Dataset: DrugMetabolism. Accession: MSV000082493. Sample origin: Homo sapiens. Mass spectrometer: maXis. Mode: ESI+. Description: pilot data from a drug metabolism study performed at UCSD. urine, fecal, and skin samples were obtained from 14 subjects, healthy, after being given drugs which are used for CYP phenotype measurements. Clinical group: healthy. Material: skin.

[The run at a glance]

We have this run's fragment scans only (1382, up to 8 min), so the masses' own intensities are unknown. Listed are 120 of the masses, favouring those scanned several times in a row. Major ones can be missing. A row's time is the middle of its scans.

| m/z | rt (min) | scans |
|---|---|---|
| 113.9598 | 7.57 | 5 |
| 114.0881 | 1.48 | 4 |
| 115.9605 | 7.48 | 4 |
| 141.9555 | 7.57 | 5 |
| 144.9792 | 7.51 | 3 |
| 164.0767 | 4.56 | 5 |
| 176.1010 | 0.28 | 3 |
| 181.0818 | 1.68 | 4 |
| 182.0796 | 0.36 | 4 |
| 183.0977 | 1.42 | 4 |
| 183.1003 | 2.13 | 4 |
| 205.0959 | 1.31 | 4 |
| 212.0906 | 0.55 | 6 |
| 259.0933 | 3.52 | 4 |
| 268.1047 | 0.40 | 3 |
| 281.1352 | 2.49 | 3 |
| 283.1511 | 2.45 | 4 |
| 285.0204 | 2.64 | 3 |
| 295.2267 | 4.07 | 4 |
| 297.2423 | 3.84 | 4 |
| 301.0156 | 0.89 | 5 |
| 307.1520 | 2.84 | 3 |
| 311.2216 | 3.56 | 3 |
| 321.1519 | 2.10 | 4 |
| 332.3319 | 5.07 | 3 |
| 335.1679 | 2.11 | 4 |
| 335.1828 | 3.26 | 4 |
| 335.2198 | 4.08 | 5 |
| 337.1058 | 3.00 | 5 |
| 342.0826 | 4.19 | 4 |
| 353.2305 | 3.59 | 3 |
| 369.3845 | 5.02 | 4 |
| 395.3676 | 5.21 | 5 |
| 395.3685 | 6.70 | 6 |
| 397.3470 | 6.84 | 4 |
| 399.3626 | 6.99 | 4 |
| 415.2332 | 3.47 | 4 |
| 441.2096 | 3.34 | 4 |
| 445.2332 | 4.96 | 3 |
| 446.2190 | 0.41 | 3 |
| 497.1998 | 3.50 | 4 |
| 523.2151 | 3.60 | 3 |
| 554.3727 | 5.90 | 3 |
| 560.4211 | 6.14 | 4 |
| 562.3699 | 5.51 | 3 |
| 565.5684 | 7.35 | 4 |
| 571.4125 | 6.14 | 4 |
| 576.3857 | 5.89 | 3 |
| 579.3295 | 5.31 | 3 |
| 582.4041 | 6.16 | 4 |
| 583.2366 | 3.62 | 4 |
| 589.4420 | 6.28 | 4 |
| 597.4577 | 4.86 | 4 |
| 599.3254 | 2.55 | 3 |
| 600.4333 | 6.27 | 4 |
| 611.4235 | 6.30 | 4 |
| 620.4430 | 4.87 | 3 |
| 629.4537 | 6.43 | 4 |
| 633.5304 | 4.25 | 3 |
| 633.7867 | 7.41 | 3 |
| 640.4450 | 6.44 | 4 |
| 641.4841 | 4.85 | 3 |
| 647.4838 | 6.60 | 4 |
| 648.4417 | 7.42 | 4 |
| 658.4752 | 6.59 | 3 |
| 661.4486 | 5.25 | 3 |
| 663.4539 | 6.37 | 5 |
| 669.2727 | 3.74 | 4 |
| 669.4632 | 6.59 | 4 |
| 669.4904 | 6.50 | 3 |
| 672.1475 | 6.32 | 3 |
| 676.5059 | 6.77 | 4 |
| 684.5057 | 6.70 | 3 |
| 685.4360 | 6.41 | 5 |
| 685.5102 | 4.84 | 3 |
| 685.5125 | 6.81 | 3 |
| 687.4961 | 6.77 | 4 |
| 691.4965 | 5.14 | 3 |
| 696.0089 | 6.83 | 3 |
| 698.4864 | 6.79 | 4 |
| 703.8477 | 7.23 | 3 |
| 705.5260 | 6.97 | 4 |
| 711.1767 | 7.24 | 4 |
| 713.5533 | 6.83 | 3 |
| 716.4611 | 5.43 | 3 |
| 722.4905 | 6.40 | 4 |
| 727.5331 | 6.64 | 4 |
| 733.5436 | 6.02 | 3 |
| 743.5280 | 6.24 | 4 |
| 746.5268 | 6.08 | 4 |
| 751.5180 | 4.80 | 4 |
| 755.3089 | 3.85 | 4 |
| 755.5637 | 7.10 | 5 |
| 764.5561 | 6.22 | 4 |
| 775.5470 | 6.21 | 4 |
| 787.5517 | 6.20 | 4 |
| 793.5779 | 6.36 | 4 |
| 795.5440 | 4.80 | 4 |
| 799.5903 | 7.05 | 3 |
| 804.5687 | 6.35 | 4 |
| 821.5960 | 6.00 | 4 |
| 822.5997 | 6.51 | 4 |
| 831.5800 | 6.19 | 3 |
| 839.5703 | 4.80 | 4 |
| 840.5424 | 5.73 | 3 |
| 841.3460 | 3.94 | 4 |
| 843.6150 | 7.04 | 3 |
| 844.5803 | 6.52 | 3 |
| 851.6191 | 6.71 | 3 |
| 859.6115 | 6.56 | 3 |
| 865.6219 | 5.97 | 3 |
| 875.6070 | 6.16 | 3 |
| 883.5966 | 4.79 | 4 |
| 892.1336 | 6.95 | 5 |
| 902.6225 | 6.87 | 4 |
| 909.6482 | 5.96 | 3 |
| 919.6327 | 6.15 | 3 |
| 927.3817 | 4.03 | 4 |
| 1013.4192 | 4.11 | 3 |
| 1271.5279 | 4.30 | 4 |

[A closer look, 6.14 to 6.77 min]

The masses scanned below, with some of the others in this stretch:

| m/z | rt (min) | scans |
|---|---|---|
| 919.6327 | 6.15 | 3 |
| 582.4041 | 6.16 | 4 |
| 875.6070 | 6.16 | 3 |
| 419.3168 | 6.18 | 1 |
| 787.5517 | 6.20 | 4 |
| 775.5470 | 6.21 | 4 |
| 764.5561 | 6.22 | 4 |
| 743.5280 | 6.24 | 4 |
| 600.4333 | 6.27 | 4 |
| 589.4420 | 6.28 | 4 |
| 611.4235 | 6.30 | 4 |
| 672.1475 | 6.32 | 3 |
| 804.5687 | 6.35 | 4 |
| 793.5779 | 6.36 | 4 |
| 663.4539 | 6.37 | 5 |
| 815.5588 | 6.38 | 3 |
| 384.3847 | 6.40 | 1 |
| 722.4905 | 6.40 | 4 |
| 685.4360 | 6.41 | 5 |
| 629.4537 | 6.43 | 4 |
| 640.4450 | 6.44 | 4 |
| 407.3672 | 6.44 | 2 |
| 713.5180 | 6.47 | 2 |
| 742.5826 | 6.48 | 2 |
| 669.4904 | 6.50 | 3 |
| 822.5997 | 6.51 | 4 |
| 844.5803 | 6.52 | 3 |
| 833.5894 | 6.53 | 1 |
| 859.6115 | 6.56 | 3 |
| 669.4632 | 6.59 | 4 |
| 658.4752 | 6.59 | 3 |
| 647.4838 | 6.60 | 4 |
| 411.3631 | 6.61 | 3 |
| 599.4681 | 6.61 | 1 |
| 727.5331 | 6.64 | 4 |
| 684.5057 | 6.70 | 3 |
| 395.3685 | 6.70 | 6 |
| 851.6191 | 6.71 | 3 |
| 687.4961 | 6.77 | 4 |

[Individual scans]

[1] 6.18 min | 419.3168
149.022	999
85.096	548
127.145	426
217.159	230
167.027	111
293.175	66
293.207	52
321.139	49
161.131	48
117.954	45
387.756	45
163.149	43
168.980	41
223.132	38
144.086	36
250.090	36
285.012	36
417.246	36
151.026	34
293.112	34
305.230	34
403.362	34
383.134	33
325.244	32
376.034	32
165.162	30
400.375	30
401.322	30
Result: Ion C26H43O4+, likely [M+H]+ of C26H42O4; structure open. Likely class: Benzene and substituted derivatives.
Chance of each structure for C26H42O4 [M+H]+: Diisononyl phthalate, CC(C)CCCCCCOC(=O)c1ccccc1C(=O)OCCCCCCC(C)C, p=0.11; Bis(3,5,5-trimethylhexyl) phthalate, CC(CCOC(=O)c1ccccc1C(=O)OCCC(C)CC(C)(C)C)CC(C)(C)C, p=0.10; none of these, p=0.79
Assigned peaks: 293.207 = C18H29O3+; 293.175 = C17H25O4+; 217.159 = C15H21O+; 163.149 = C12H19+; 161.131 = C12H17+; 149.022 = C8H5O3+

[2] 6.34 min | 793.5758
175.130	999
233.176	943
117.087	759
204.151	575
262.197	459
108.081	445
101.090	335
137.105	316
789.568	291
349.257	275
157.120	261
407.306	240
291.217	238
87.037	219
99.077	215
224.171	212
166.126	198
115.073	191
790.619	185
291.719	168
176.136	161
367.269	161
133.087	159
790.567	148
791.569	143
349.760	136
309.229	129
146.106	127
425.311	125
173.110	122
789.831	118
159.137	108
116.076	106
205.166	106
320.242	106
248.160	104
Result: Best ion formula, uncertain: C44H83NaO8P+. This ion alone may not settle the call. Some main peaks are unassigned, so the spectrum may be mixed.

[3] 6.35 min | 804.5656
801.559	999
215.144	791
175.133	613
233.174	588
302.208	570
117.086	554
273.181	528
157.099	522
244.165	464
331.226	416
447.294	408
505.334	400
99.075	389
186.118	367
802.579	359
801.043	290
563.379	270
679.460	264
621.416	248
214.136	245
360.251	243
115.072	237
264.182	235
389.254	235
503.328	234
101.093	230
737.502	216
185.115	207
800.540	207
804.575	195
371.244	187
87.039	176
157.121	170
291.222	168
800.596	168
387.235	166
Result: Best ion formula, uncertain: C45H79N3O7P+. This ion alone may not settle the call.
Assigned peaks: 737.502 = C44H70N2O5P+; 679.460 = C39H68O7P+; 505.334 = C25H50N2O6P+; 503.328 = C30H48O4P+; 447.294 = C22H44N2O5P+; 244.165 = C11H22N3O3+; 215.144 = C15H19O+; 185.115 = C10H17O3+; 175.133 = C9H19O3+; 157.121 = C9H17O2+; 157.099 = C12H13+

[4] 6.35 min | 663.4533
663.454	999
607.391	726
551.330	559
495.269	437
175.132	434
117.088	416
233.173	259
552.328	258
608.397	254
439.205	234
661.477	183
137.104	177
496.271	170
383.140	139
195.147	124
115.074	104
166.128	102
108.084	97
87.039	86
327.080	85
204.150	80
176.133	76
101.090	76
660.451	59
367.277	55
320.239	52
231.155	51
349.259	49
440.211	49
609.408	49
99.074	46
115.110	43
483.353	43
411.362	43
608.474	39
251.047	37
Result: Likely Tris(2,4-di-tert-butylphenyl)phosphate, CC(C)(C)c1ccc(OP(=O)(Oc2ccc(C(C)(C)C)cc2C(C)(C)C)Oc2ccc(C(C)(C)C)cc2C(C)(C)C)c(C(C)(C)C)c1 or a close isomer (C42H63O4P, [M+H]+).
Chance of each structure for C42H63O4P [M+H]+: Tris(2,4-di-tert-butylphenyl)phosphate, CC(C)(C)c1ccc(OP(=O)(Oc2ccc(C(C)(C)C)cc2C(C)(C)C)Oc2ccc(C(C)(C)C)cc2C(C)(C)C)c(C(C)(C)C)c1, p=0.46; tris(3,4-ditert-butylphenyl) phosphate, CC(C)(C)c1ccc(OP(=O)(Oc2ccc(C(C)(C)C)c(C(C)(C)C)c2)Oc2ccc(C(C)(C)C)c(C(C)(C)C)c2)cc1C(C)(C)C, p=0.04; tris(3,5-ditert-butylphenyl) phosphate, CC(C)(C)c1cc(OP(=O)(Oc2cc(C(C)(C)C)cc(C(C)(C)C)c2)Oc2cc(C(C)(C)C)cc(C(C)(C)C)c2)cc(C(C)(C)C)c1, p=0.03; none of these, p=0.47
Assigned peaks: 663.454 = C42H64O4P+ precursor; 609.408 = C38H58O4P+ (C4H6 lost); 607.391 = C38H56O4P+ (C4H8 lost); 551.330 = C34H48O4P+; 495.269 = C30H40O4P+; 483.353 = C28H52O4P+; 439.205 = C26H32O4P+; 411.362 = C29H47O+; 383.140 = C22H24O4P+; 115.110 = C7H15O+

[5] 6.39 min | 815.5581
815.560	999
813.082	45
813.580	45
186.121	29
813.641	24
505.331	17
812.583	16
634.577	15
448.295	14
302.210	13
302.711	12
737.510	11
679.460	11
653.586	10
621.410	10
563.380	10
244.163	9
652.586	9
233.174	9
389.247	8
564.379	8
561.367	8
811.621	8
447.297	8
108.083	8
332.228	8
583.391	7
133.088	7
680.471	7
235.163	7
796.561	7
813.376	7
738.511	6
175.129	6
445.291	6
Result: Best ion formula, uncertain: C46H81NaO8P+. This ion alone may not settle the call.

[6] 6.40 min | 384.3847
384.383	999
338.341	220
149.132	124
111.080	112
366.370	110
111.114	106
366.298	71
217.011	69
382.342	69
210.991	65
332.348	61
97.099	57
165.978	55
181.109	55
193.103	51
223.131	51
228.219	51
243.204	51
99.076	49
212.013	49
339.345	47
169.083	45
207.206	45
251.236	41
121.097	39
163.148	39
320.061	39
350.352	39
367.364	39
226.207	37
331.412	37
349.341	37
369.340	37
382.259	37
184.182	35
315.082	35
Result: Best ion formula, uncertain: C24H50NO2+.

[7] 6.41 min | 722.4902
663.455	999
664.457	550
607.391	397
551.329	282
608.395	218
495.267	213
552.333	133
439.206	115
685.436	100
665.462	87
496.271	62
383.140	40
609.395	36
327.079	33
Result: Best ion formula, uncertain: C44H69NO5P+.
Assigned peaks: 663.455 = C42H64O4P+ (C2H5NO lost); 607.391 = C38H56O4P+; 551.329 = C34H48O4P+; 495.267 = C30H40O4P+; 439.206 = C26H32O4P+

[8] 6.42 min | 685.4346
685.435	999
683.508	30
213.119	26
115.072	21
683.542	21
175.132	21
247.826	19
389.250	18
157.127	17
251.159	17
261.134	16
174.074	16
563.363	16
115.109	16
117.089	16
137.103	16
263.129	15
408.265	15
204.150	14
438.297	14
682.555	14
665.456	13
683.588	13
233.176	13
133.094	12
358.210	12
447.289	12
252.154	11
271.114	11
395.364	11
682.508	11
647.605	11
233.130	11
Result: Comes out with scan 4, and together they fit one molecule, C42H63O4P, as [M+H]+ there and [M+Na]+ here. So this ion is probably C42H63NaO4P+.

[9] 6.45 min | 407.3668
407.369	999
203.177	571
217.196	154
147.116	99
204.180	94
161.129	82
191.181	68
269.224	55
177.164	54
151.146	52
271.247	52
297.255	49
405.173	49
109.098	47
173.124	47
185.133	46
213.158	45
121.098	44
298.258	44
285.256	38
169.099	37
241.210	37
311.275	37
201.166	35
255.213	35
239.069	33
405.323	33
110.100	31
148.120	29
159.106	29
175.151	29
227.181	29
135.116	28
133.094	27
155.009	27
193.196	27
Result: Best ion formula, uncertain: C30H47+.
Assigned peaks: 407.369 = C30H47+ precursor; 297.255 = C22H33+; 285.256 = C21H33+; 269.224 = C20H29+; 203.177 = C15H23+; 193.196 = C14H25+; 185.133 = C14H17+; 177.164 = C13H21+; 169.099 = C13H13+; 151.146 = C11H19+; 147.116 = C11H15+; 135.116 = C10H15+

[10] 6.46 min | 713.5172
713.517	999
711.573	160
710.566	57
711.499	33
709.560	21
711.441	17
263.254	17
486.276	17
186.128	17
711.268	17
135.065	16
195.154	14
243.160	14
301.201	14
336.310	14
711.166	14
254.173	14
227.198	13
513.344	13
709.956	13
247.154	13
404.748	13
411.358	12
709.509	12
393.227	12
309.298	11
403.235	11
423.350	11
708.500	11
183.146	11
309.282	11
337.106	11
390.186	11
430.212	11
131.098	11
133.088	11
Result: Best ion formula, uncertain: C38H74NaO10+. This ion alone may not settle the call.

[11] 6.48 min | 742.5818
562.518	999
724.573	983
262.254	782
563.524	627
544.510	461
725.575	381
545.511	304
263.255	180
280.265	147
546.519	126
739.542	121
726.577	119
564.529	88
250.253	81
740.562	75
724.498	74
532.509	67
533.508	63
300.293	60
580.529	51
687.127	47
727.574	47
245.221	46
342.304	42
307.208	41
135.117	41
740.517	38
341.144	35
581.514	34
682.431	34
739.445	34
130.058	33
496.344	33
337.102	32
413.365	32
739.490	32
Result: Ion C42H80NO9+, likely [M+H]+ of C42H79NO9; structure open. Likely class: Sphingolipids.
Assigned peaks: 724.573 = C42H78NO8+ (H2O lost); 580.529 = C36H70NO4+; 562.518 = C36H68NO3+; 546.519 = C36H68NO2+; 544.510 = C36H66NO2+; 533.508 = C39H65+; 532.509 = C35H66NO2+; 307.208 = C15H31O6+; 280.265 = C18H34NO+; 262.254 = C18H32N+; 250.253 = C17H32N+; 135.117 = C10H15+

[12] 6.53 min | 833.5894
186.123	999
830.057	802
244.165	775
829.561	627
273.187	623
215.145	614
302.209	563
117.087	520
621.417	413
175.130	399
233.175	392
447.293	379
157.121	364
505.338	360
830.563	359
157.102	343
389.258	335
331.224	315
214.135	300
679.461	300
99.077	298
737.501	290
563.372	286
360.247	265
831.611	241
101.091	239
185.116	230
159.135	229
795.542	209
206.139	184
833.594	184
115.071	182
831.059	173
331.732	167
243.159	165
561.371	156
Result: A weak lead: PC 40:7, C48H82NO8P, [M+H]+. The selected precursor is its M+1 isotope peak.

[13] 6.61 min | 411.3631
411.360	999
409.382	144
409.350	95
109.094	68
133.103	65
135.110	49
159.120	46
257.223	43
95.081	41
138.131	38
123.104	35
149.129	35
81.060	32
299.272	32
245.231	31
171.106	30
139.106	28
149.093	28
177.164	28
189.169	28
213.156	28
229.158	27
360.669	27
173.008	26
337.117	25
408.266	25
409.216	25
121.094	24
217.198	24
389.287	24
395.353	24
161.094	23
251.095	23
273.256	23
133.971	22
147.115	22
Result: Best ion formula, uncertain: C29H47O+. This scan alone may not settle the call.

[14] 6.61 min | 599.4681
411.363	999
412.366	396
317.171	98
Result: Ion C38H63O5+, likely [M+H]+ of C38H62O5; structure open.
Chance of each structure for C38H62O5 [M+H]+: CCC(CCC(C)C1CCC2C3C(=O)C=C4CC(OC(=O)CCCCCCCC(=O)O)CCC4(C)C3CCC12C)C(C)C (in silico), p=0.15; none of these, p=0.85
Assigned peaks: 411.363 = C29H47O+; 317.171 = C19H25O4+

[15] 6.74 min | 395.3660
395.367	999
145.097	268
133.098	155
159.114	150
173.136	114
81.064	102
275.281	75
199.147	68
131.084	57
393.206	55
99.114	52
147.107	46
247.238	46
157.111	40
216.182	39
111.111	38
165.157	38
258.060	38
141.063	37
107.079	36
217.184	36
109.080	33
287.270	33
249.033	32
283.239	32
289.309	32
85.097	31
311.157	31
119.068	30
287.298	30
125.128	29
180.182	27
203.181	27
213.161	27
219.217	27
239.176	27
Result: Best ion formula, uncertain: C29H47+. This scan alone may not settle the call.

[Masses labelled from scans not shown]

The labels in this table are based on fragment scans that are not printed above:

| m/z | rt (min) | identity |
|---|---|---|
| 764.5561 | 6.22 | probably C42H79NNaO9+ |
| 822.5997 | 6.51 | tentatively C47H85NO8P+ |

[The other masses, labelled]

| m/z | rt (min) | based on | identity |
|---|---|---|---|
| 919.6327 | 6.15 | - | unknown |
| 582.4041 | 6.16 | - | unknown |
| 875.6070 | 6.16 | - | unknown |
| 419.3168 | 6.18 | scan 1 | probably C26H42O4 [M+H]+ |
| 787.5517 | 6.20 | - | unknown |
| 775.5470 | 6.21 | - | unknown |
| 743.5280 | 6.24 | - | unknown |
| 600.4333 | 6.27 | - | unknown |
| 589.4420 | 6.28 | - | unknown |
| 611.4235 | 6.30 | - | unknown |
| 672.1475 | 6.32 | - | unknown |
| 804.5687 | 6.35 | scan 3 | tentatively C45H79N3O7P+ |
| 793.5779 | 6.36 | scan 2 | tentatively C44H83NaO8P+ (the spectrum may be mixed) |
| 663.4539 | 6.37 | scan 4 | likely Tris(2,4-di-tert-butylphenyl)phosphate or an isomer, C42H63O4P [M+H]+, usually a lab contaminant |
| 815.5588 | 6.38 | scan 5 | tentatively C46H81NaO8P+ |
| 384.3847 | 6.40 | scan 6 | tentatively C24H50NO2+ |
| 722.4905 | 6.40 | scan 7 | tentatively C44H69NO5P+ |
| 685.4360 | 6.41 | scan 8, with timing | probably [M+Na]+ of the molecule that gives 663.4539 (likely Tris(2,4-di-tert-butylphenyl)phosphate or an isomer), usually a lab contaminant |
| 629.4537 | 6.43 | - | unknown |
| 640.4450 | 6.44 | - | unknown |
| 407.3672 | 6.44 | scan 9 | tentatively C30H47+ |
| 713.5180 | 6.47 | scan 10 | tentatively C38H74NaO10+ |
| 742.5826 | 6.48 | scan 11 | probably C42H79NO9 [M+H]+ |
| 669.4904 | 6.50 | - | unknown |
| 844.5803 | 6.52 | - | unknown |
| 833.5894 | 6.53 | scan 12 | perhaps an isotope peak of C48H83NO8P+ |
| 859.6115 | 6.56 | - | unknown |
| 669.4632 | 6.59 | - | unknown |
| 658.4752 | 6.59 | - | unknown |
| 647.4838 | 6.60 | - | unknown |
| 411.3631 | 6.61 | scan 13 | tentatively C29H47O+ |
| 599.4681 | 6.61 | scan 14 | probably C38H62O5 [M+H]+ |
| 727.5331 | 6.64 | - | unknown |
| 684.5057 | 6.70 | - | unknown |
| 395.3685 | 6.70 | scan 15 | tentatively C29H47+ |
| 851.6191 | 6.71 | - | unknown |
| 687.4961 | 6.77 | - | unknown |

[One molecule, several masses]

- At 6.37 min, 2 masses probably come from one molecule, likely Tris(2,4-di-tert-butylphenyl)phosphate or an isomer (C42H63O4P), usually a lab contaminant: 663.4539 [M+H]+ and 685.4360 [M+Na]+.